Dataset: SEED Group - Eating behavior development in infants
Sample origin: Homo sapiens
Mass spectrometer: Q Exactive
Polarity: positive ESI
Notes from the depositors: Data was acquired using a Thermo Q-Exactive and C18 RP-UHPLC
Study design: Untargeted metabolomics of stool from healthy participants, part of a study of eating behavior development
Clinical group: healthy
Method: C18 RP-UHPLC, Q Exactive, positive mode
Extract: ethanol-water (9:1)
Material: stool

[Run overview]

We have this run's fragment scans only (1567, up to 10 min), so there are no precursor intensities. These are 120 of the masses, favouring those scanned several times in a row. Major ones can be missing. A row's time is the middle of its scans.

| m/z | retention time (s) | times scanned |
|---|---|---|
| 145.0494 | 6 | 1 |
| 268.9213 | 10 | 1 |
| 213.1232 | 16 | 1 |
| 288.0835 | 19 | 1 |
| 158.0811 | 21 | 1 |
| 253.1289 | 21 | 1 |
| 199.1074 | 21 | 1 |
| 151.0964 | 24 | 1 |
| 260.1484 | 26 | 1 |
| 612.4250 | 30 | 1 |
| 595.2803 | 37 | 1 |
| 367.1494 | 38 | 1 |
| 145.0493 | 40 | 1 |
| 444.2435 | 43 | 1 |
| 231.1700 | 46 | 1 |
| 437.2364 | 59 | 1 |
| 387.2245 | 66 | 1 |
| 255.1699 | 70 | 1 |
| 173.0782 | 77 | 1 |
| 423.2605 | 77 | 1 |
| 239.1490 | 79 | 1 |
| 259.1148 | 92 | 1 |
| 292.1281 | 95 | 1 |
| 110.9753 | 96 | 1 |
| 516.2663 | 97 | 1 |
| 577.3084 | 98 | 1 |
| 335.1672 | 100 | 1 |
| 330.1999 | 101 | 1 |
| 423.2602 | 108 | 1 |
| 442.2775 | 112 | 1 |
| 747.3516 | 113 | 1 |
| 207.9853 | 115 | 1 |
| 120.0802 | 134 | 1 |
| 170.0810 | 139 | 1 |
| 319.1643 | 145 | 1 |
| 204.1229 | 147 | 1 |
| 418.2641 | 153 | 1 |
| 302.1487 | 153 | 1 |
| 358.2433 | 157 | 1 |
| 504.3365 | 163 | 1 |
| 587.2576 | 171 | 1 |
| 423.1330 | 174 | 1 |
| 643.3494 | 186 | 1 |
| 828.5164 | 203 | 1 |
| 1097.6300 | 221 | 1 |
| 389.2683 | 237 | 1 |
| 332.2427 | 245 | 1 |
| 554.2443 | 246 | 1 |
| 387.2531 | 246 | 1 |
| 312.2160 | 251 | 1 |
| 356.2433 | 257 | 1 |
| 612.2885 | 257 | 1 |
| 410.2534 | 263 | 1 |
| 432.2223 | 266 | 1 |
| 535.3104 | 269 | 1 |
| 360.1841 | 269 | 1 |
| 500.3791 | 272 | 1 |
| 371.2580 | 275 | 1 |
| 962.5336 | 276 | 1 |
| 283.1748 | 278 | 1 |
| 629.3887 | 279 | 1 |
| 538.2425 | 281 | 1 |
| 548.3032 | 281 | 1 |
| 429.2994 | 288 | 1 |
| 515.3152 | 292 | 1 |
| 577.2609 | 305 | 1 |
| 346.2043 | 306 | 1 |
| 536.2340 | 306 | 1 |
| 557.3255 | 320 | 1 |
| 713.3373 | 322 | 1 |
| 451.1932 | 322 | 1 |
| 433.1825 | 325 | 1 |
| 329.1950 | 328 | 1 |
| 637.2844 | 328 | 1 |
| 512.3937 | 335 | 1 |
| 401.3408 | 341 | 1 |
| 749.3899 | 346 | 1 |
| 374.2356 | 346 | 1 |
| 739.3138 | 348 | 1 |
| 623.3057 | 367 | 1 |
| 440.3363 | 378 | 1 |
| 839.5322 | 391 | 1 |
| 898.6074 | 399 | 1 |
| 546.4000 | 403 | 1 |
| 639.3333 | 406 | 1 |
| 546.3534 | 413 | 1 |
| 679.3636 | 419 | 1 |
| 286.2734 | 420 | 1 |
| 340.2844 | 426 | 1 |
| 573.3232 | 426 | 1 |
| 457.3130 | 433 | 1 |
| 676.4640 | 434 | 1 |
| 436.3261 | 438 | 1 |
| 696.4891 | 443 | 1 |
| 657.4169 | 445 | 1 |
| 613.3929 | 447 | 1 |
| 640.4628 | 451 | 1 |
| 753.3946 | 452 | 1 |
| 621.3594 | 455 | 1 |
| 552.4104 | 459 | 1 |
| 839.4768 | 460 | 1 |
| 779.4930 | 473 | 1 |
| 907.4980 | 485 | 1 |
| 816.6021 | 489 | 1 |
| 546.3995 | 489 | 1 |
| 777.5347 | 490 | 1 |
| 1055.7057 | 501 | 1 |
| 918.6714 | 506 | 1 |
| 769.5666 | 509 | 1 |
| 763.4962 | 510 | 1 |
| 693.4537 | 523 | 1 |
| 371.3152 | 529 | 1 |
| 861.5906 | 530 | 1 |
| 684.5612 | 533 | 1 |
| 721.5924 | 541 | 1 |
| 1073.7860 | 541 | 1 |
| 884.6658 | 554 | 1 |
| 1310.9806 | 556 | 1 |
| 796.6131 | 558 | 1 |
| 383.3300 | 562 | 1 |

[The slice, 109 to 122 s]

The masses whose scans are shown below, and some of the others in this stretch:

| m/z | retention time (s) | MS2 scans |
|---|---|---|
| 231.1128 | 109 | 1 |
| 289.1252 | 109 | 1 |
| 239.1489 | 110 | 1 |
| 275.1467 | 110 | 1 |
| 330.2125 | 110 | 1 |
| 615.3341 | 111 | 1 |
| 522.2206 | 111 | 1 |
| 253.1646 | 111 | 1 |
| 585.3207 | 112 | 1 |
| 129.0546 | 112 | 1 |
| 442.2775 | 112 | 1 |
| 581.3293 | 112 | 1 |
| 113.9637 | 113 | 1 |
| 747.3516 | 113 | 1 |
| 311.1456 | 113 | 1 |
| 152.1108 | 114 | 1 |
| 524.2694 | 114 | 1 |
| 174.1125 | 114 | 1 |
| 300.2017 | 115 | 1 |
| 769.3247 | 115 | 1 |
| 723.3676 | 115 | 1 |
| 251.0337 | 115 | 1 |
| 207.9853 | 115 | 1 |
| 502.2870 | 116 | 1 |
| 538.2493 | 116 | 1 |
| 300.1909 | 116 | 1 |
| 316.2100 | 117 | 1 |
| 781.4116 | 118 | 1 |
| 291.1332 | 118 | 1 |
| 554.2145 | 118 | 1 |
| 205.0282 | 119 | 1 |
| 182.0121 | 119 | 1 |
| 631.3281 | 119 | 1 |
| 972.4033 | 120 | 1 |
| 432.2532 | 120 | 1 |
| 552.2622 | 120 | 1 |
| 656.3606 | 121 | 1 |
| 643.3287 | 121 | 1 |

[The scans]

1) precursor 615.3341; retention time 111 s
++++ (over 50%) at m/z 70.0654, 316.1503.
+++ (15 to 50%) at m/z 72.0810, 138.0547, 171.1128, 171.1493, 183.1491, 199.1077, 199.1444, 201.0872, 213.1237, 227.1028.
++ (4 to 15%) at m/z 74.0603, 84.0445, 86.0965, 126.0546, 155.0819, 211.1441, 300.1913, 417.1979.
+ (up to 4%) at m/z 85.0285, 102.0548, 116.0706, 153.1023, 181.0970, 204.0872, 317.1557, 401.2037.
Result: By mass alone: 171.1493 C9H19N2O+, 171.1128 C8H15N2O2+, 86.0965 C5H12N+, 74.0603 C3H8NO+, 72.0810 C4H10N+, 70.0654 C4H8N+. Often a marker: 70.0654 (proline immonium); isomers are possible. Formula candidates: C27H47N6O10+, score 0.14. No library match.

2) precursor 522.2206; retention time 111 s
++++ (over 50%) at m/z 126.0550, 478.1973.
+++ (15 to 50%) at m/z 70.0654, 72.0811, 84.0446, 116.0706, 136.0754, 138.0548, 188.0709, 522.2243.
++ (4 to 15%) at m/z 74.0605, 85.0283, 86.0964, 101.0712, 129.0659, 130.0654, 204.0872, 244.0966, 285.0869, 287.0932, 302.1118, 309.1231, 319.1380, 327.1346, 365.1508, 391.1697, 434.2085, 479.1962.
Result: Best ion formula, uncertain: C23H32N5O9+. A better scan would help confirm this.
Peaks: 70.0654 C4H8N+; 72.0811 C4H10N+; 74.0605 C3H8NO+; 84.0446 C4H6NO+; 85.0283 C4H5O2+; 86.0964 C5H12N+; 101.0712 C4H9N2O+; 116.0706 C5H10NO2+; 126.0550 C6H8NO2+; 129.0659 C5H9N2O2+; 130.0654 C9H8N+; 136.0754 C8H10NO+; 138.0548 C7H8NO2+; 188.0709 C11H10NO2+; 244.0966 C14H14NO3+; 285.0869 C15H13N2O4+; 287.0932 C17H11N4O+; 302.1118 C15H16N3O4+; 309.1231 C18H17N2O3+; 319.1380 C14H23O8+; 327.1346 C18H19N2O4+; 365.1508 C21H21N2O4+; 391.1697 C16H27N2O9+; 522.2243 C23H32N5O9+ (precursor)
Chance of each structure for C23H31N5O9 [M+H]+: CC(=O)NC1C(NC(=O)CC(N)C(=O)NC(Cc2c[nH]c3ccccc23)C(=O)O)OC(CO)C(O)C1O (in silico) 0.11; other 0.89

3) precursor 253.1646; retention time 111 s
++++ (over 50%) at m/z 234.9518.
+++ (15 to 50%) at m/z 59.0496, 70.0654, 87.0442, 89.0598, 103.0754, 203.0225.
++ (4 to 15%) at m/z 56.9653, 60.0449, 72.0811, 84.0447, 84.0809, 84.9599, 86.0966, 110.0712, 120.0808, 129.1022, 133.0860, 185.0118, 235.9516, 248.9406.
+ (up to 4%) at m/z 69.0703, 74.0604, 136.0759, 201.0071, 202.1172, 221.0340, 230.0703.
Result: By mass alone: 129.1022 C6H13N2O+, 120.0808 C8H10N+, 110.0712 C5H8N3+, 103.0754 C5H11O2+, 89.0598 C4H9O2+, 86.0966 C5H12N+, 84.0809 C5H10N+, 72.0811 C4H10N+, 70.0654 C4H8N+, 59.0496 C3H7O+. Often a marker: 89.0598 (polyethylene glycol unit), 70.0654 (proline immonium); isomers are possible. No formula scored well. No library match.

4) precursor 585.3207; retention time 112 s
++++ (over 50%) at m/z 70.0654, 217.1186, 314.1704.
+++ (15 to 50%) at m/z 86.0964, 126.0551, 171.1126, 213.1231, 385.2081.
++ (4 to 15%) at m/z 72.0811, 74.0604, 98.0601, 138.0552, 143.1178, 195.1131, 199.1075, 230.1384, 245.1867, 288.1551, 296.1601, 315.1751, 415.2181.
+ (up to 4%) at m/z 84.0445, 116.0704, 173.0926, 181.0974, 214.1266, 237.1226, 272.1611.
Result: Ion C26H45N6O9+, likely [M+H]+ of C26H44N6O9; structure open. Class: Polypeptides.
Peaks: 70.0654 C4H8N+; 72.0811 C4H10N+; 74.0604 C3H8NO+; 86.0964 C5H12N+; 98.0601 C5H8NO+; 126.0551 C6H8NO2+; 138.0552 C7H8NO2+; 143.1178 C7H15N2O+; 171.1126 C8H15N2O2+; 195.1131 C10H15N2O2+; 199.1075 C9H15N2O3+; 213.1231 C10H17N2O3+; 230.1384 C11H20NO4+; 245.1867 C12H25N2O3+; 288.1551 C12H22N3O5+; 296.1601 C14H22N3O4+; 314.1704 C14H24N3O5+; 385.2081 C17H29N4O6+; 415.2181 C18H31N4O7+

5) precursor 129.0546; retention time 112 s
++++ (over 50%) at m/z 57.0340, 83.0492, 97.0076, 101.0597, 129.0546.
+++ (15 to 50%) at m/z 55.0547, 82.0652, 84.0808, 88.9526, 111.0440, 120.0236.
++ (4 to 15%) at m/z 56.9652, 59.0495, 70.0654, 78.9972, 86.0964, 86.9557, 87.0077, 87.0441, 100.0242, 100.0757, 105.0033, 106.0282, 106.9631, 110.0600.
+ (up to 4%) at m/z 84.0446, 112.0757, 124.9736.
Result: Precursor loses H2O to 111.0440, CO to 101.0597, CH2O2 to 83.0492, C2H2O3 to 55.0547. By mass alone: 111.0440 C6H7O2+, 101.0597 C5H9O2+, 87.0441 C4H7O2+, 87.0077 C3H3O3+, 83.0492 C5H7O+, 59.0495 C3H7O+, 57.0340 C3H5O+, 55.0547 C4H7+. No formula scored well. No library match.

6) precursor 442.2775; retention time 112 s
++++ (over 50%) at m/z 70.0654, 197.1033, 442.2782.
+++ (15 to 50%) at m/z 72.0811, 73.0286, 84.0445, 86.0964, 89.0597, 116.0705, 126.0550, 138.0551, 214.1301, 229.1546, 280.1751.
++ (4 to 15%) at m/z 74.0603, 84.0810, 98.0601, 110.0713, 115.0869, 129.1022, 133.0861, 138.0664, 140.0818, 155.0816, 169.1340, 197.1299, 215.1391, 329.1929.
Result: Ion C19H36N7O5+, likely [M+H]+ of C19H35N7O5; structure open. Class: Polypeptides.
Peaks: 70.0654 C4H8N+; 72.0811 C4H10N+; 73.0286 C3H5O2+; 74.0603 C3H8NO+; 84.0445 C4H6NO+; 84.0810 C5H10N+; 86.0964 C5H12N+; 98.0601 C5H8NO+; 110.0713 C5H8N3+; 115.0869 C5H11N2O+; 116.0705 C5H10NO2+; 126.0550 C6H8NO2+; 129.1022 C6H13N2O+; 138.0551 C7H8NO2+; 138.0664 C6H8N3O+; 140.0818 C6H10N3O+; 155.0816 C7H11N2O2+; 169.1340 C9H17N2O+; 197.1033 C8H13N4O2+; 214.1301 C8H16N5O2+; 215.1391 C10H19N2O3+; 229.1546 C11H21N2O3+; 280.1751 C13H22N5O2+; 329.1929 C13H25N6O4+; 442.2782 C19H36N7O5+ (precursor)

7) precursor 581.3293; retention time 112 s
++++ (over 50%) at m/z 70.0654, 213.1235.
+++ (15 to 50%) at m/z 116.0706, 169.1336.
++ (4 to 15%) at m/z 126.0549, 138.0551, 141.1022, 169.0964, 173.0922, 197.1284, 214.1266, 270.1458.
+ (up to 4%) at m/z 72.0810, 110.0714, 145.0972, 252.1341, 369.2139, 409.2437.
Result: The ion is C27H45N6O8+. Class: Polypeptides.
Peaks: 70.0654 C4H8N+; 116.0706 C5H10NO2+; 126.0549 C6H8NO2+; 138.0551 C7H8NO2+; 141.1022 C7H13N2O+; 169.0964 C8H13N2O2+; 169.1336 C9H17N2O+; 173.0922 C7H13N2O3+; 197.1284 C10H17N2O2+; 213.1235 C10H17N2O3+

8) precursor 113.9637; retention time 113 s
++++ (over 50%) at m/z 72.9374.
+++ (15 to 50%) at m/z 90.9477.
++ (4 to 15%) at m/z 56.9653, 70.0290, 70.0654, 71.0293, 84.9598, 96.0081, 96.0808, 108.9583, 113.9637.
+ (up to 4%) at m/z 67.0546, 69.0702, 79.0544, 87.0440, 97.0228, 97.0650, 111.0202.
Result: Probably not a sample metabolite as such: iron adduct ion, FeC2H4NO+.

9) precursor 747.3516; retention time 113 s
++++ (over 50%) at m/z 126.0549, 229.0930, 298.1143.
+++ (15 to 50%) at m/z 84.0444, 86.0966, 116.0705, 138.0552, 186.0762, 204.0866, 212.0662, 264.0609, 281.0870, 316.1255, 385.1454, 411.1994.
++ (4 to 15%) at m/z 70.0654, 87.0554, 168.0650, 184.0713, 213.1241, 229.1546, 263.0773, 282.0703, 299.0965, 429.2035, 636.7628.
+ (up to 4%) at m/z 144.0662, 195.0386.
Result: By mass alone: 138.0552 C7H8NO2+, 126.0549 C6H8NO2+, 116.0705 C5H10NO2+, 87.0554 C3H7N2O+, 86.0966 C5H12N+, 84.0444 C4H6NO+, 70.0654 C4H8N+. Often a marker: 84.0444 (glutamate or glutamine fragment); isomers are possible. No formula scored well. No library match.

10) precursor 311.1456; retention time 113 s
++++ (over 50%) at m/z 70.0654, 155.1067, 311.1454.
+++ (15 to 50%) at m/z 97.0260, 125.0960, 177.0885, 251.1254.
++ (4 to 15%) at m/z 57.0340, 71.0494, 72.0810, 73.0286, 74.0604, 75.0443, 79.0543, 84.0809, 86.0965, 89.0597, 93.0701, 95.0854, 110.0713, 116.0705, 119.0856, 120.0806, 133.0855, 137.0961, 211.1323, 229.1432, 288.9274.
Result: Precursor loses C2H4O2 to 251.1254. By mass alone: 155.1067 C9H15O2+, 137.0961 C9H13O+, 120.0806 C8H10N+, 119.0856 C9H11+, 116.0705 C5H10NO2+, 95.0854 C7H11+, 93.0701 C7H9+, 89.0597 C4H9O2+, 86.0965 C5H12N+, 84.0809 C5H10N+, 79.0543 C6H7+, 75.0443 C3H7O2+, 74.0604 C3H8NO+, 73.0286 C3H5O2+, 72.0810 C4H10N+, 71.0494 C4H7O+, 70.0654 C4H8N+, 57.0340 C3H5O+. Often a marker: 70.0654 (proline immonium); isomers are possible. No formula scored well. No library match.

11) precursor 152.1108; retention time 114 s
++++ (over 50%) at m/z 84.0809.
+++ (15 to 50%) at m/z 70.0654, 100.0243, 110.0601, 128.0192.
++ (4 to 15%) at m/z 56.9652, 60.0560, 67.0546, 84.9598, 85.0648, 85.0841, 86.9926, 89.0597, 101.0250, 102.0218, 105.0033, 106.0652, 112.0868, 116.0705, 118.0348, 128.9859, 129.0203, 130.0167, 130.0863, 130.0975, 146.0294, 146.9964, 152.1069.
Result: No formula scored well. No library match.

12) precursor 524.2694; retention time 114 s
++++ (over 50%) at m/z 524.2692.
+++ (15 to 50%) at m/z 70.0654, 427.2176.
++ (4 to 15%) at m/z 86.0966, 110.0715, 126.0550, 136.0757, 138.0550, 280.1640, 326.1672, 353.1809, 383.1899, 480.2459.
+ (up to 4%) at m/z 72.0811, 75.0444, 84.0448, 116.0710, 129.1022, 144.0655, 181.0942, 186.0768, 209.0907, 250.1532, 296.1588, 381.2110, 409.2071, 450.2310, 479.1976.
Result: Ion C22H39N5NaO8+, likely [M+Na]+ of C22H39N5O8; structure open.
Peaks: 70.0654 C4H8N+; 72.0811 C4H10N+; 75.0444 C3H7O2+; 84.0448 C4H6NO+; 86.0966 C5H12N+; 110.0715 C5H8N3+; 116.0710 C5H10NO2+; 126.0550 C6H8NO2+; 129.1022 C6H13N2O+; 136.0757 C8H10NO+; 138.0550 C7H8NO2+; 144.0655 C6H10NO3+; 181.0942 C7H14N2NaO2+; 209.0907 C8H11N5O2+•; 250.1532 C11H21N3NaO2+; 383.1899 C15H28N4NaO6+; 450.2310 C19H33N5NaO6+ (loss of C3H6O2); 524.2692 C22H39N5NaO8+ (precursor)

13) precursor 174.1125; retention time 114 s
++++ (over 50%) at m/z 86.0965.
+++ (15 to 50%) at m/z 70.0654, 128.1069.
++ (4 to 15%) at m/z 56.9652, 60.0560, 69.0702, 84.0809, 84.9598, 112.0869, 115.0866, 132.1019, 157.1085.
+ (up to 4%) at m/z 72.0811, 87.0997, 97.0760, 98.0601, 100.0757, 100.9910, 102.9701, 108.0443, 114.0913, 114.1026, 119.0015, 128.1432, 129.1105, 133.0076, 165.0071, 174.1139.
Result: Ion C8H16NO3+, likely [M+H]+ of C8H15NO3; structure open. Class: Carboxylic acids and derivatives.
Peaks: 69.0702 C5H9+; 70.0654 C4H8N+; 84.0809 C5H10N+ (loss of C3H6O3); 86.0965 C5H12N+ (loss of C3H4O3); 128.1069 C7H14NO+ (loss of CH2O2); 132.1019 C6H14NO2+ (loss of C2H2O); 174.1139 C8H16NO3+ (precursor)
Chance of each structure for C8H15NO3 [M+H]+: N-acetyl-l-leucine, CC(=O)NC(CC(C)C)C(=O)O 0.15; N-Acetyl-allo-isoleucine, CCC(C)C(NC(C)=O)C(=O)O 0.09; N-acetyl-d-norleucine, CCCCC(NC(C)=O)C(=O)O 0.08; other 0.68

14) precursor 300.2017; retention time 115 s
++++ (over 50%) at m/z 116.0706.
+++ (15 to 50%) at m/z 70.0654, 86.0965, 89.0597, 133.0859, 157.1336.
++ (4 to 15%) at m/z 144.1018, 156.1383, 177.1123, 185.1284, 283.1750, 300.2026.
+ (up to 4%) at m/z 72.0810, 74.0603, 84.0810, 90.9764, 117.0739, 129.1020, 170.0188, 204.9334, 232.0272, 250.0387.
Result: The ion is C12H30NO7+. Class: Organooxygen compounds.
Peaks: 89.0597 C4H9O2+; 156.1383 C9H18NO+; 283.1750 C12H27O7+ (loss of NH3); 300.2026 C12H30NO7+ (precursor)

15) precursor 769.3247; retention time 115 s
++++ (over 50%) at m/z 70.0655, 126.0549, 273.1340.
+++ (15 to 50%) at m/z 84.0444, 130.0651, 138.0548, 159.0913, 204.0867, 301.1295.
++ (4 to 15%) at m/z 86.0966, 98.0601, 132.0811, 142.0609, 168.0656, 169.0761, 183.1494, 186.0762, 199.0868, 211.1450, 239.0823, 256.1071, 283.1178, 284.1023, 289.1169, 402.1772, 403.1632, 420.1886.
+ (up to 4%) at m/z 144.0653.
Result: Best ion formula, uncertain: C33H49N6O15+.
Peaks: 70.0655 C4H8N+; 84.0444 C4H6NO+; 86.0966 C5H12N+; 98.0601 C5H8NO+; 126.0549 C6H8NO2+; 130.0651 C9H8N+; 132.0811 C9H10N+; 138.0548 C7H8NO2+; 142.0609 C5H8N3O2+; 159.0913 C10H11N2+; 168.0656 C8H10NO3+; 169.0761 C11H9N2+; 183.1494 C10H19N2O+; 186.0762 C8H12NO4+; 199.0868 C12H11N2O+; 204.0867 C8H14NO5+; 211.1450 C11H19N2O2+; 239.0823 C14H11N2O2+; 256.1071 C14H14N3O2+; 284.1023 C15H14N3O3+; 420.1886 C19H26N5O6+

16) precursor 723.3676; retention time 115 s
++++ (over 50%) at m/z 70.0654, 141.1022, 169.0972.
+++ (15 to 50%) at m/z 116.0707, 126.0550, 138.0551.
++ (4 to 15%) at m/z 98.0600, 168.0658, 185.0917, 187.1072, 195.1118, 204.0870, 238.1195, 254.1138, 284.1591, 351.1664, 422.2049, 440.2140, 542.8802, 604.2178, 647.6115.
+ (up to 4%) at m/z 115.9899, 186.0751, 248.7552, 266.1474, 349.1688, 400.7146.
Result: Best ion formula, uncertain: C32H51N8O11+.
Peaks: 70.0654 C4H8N+; 98.0600 C5H8NO+; 116.0707 C5H10NO2+; 126.0550 C6H8NO2+; 138.0551 C7H8NO2+; 141.1022 C7H13N2O+; 168.0658 C8H10NO3+; 169.0972 C8H13N2O2+; 185.0917 C8H13N2O3+; 187.1072 C8H15N2O3+; 195.1118 C10H15N2O2+

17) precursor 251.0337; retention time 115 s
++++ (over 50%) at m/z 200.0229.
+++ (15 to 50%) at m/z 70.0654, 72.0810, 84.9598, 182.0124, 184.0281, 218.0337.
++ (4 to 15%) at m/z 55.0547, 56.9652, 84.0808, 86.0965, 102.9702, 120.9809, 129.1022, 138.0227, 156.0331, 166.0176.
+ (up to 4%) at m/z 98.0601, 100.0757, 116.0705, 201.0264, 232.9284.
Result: Probably not a sample metabolite as such: calcium adduct ion, CaC9H11N2O4+.

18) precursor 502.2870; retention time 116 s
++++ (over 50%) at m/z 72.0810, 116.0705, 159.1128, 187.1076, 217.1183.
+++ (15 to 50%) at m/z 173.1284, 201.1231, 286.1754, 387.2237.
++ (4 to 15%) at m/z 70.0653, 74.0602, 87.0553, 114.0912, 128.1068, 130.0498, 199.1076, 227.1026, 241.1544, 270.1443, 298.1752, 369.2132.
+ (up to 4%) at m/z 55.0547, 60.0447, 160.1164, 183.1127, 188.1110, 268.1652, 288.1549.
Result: Comes out with scan 12, and the two masses fit one molecule, C22H39N5O8, as [M+Na]+ there and [M+H]+ here. Tentatively CC(C)C(NC(=O)C(N)CO)C(=O)NC(C(=O)NC(C(=O)N1CCCC1C(=O)O)C(C)O)C(C)C or a related isomer (C22H39N5O8, [M+H]+). Class: Carboxylic acids and derivatives.
Peaks: 70.0653 C4H8N+; 72.0810 C4H10N+; 74.0602 C3H8NO+; 87.0553 C3H7N2O+; 114.0912 C6H12NO+; 116.0705 C5H10NO2+; 128.1068 C7H14NO+; 130.0498 C5H8NO3+; 159.1128 C7H15N2O2+; 173.1284 C8H17N2O2+; 187.1076 C8H15N2O3+; 199.1076 C9H15N2O3+; 201.1231 C9H17N2O3+; 217.1183 C9H17N2O4+; 227.1026 C10H15N2O4+; 241.1544 C12H21N2O3+; 270.1443 C12H20N3O4+; 286.1754 C13H24N3O4+; 298.1752 C14H24N3O4+; 369.2132 C17H29N4O5+; 387.2237 C17H31N4O6+
Chance of each structure for C22H39N5O8 [M+H]+: CC(C)C(NC(=O)C(N)CO)C(=O)NC(C(=O)NC(C(=O)N1CCCC1C(=O)O)C(C)O)C(C)C 0.16; other 0.84

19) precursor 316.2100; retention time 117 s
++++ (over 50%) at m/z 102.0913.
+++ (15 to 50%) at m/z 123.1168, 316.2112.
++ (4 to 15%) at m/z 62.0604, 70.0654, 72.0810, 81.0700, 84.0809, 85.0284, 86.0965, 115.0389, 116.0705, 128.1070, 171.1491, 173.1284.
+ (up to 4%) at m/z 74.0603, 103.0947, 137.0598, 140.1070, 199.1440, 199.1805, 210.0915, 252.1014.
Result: Ion C16H30NO5+, likely [M+H]+ of C16H29NO5; structure open. Class: Fatty Acyls.
Peaks: 62.0604 C2H8NO+; 70.0654 C4H8N+; 72.0810 C4H10N+; 81.0700 C6H9+; 84.0809 C5H10N+; 85.0284 C4H5O2+; 86.0965 C5H12N+; 102.0913 C5H12NO+; 115.0389 C5H7O3+; 116.0705 C5H10NO2+; 123.1168 C9H15+; 128.1070 C7H14NO+; 316.2112 C16H30NO5+ (precursor)
Chance of each structure for C16H29NO5 [M+H]+: COC(=O)CCC(=O)OCCN1C(C)(C)CC(O)CC1(C)C 0.10; CC1(C)CC(OC(=O)CCCC(=O)O)CC(C)(C)N1CCO (in silico) 0.04; COC(=O)CCC(=O)OC1CC(C)(C)N(CCO)C(C)(C)C1 (in silico) 0.04; other 0.82

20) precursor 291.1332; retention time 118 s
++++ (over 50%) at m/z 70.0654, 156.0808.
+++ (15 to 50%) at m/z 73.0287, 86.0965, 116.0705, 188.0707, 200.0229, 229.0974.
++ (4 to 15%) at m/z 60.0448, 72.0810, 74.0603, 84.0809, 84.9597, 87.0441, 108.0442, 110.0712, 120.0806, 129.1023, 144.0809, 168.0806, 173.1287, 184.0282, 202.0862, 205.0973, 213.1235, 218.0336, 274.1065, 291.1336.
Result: Ion C15H19N2O4+, likely [M+H]+ of C15H18N2O4; structure open.
Peaks: 60.0448 C2H6NO+; 70.0654 C4H8N+; 72.0810 C4H10N+; 73.0287 C3H5O2+; 74.0603 C3H8NO+; 84.0809 C5H10N+; 86.0965 C5H12N+; 87.0441 C4H7O2+; 108.0442 C6H6NO+; 116.0705 C5H10NO2+; 120.0806 C8H10N+; 129.1023 C6H13N2O+; 144.0809 C10H10N+; 156.0808 C11H10N+; 168.0806 C12H10N+; 188.0707 C11H10NO2+; 202.0862 C12H12NO2+ (loss of C3H7NO2); 205.0973 C11H13N2O2+ (loss of C4H6O2); 229.0974 C13H13N2O2+ (loss of C2H6O2); 274.1065 C15H16NO4+ (loss of NH3); 291.1336 C15H19N2O4+ (precursor)

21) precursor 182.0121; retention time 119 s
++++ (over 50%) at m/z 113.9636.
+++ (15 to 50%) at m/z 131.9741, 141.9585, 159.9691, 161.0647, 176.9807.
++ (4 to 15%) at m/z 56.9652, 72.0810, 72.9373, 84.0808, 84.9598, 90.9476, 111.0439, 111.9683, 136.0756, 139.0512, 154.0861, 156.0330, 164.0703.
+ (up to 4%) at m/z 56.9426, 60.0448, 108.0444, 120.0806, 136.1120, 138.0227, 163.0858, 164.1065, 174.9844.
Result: No formula scored well. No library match.

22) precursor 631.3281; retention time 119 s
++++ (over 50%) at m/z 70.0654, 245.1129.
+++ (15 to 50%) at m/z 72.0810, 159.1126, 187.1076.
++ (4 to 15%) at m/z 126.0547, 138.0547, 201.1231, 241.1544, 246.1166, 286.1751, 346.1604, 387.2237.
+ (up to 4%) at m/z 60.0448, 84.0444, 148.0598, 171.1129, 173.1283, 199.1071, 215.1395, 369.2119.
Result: Ion C27H47N6O11+, likely [M+H]+ of C27H46N6O11; structure open.
Peaks: 70.0654 C4H8N+; 72.0810 C4H10N+; 126.0547 C6H8NO2+; 138.0547 C7H8NO2+; 159.1126 C7H15N2O2+; 187.1076 C8H15N2O3+; 201.1231 C9H17N2O3+; 241.1544 C12H21N2O3+; 245.1129 C10H17N2O5+; 286.1751 C13H24N3O4+

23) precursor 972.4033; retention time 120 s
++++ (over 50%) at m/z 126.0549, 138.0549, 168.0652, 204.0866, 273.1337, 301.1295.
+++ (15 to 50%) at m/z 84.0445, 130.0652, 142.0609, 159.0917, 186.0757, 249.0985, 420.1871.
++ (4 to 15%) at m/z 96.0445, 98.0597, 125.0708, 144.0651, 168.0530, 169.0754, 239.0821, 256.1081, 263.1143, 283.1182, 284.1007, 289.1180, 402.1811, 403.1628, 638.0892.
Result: By mass alone: 159.0917 C10H11N2+, 144.0651 C6H10NO3+, 142.0609 C5H8N3O2+, 138.0549 C7H8NO2+, 130.0652 C9H8N+, 126.0549 C6H8NO2+, 96.0445 C5H6NO+, 84.0445 C4H6NO+. Often a marker: 159.0917 (tryptophan immonium), 130.0652 (indole methylene), 84.0445 (glutamate or glutamine fragment); isomers are possible. No formula scored well. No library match.

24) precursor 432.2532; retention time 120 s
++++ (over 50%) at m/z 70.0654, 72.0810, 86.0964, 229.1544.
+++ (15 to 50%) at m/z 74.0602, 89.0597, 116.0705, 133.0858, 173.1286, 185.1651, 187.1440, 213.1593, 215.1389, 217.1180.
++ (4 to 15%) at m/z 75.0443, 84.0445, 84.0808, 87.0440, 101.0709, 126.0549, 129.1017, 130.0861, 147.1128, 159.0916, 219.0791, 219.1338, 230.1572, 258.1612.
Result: By mass alone: 159.0916 C10H11N2+, 147.1128 C6H15N2O2+, 130.0861 C6H12NO2+, 126.0549 C6H8NO2+, 116.0705 C5H10NO2+, 101.0709 C4H9N2O+, 89.0597 C4H9O2+, 87.0440 C4H7O2+, 86.0964 C5H12N+, 84.0808 C5H10N+, 84.0445 C4H6NO+, 75.0443 C3H7O2+, 74.0602 C3H8NO+, 72.0810 C4H10N+, 70.0654 C4H8N+. Often a marker: 89.0597 (polyethylene glycol unit), 86.0964 (leucine or isoleucine immonium), 70.0654 (proline immonium); isomers are possible. No formula scored well. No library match.

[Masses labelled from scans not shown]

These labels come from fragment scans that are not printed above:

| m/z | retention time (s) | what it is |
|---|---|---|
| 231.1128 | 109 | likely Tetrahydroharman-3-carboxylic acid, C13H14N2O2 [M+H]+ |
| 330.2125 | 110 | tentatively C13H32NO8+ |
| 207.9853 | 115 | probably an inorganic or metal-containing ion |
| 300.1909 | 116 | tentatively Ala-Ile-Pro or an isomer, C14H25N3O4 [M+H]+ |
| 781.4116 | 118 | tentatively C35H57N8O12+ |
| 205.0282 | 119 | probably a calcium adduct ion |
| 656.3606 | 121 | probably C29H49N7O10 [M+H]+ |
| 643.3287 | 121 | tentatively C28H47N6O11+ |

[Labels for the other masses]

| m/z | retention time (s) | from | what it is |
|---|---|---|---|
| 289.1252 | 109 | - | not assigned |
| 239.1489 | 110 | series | likely an ethoxylated polymer, in a series 44.026 Da apart in neutral mass |
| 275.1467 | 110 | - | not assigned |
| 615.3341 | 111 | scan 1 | not assigned |
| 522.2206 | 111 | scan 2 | tentatively C23H32N5O9+ |
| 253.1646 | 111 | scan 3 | not assigned |
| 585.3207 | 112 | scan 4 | probably C26H44N6O9 [M+H]+ |
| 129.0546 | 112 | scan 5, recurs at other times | not assigned (perhaps background, or a peak's tail) |
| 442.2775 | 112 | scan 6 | probably C19H35N7O5 [M+H]+ |
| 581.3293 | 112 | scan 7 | C27H45N6O8+ |
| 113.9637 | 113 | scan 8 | probably an iron adduct ion |
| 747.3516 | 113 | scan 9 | not assigned |
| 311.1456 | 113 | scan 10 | not assigned |
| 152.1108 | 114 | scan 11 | not assigned |
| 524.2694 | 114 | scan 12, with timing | probably [M+Na]+ of the molecule that gives 502.2870 (C22H39N5O8) |
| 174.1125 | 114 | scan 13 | probably C8H15NO3 [M+H]+ |
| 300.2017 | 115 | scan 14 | C12H30NO7+ |
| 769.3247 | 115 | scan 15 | tentatively C33H49N6O15+ |
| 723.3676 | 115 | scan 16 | tentatively C32H51N8O11+ |
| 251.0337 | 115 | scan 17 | probably a calcium adduct ion |
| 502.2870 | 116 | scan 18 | tentatively CC(C)C(NC(=O)C(N)CO)C(=O)NC(C(=O)NC(C(=O)N1CCCC1C(=O)O)C(C)O)C(C)C or an isomer, C22H39N5O8 [M+H]+ |
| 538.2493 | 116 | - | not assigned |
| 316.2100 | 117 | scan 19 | probably C16H29NO5 [M+H]+ |
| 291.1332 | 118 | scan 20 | probably C15H18N2O4 [M+H]+ |
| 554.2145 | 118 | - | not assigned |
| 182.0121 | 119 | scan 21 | not assigned |
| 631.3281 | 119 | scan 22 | probably C27H46N6O11 [M+H]+ |
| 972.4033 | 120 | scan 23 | not assigned |
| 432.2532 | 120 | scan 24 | not assigned |
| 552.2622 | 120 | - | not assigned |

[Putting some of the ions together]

- At 116 s, 2 masses probably come from one molecule, tentatively CC(C)C(NC(=O)C(N)CO)C(=O)NC(C(=O)NC(C(=O)N1CCCC1C(=O)O)C(C)O)C(C)C or an isomer (C22H39N5O8): 502.2870 [M+H]+ and 524.2694 [M+Na]+.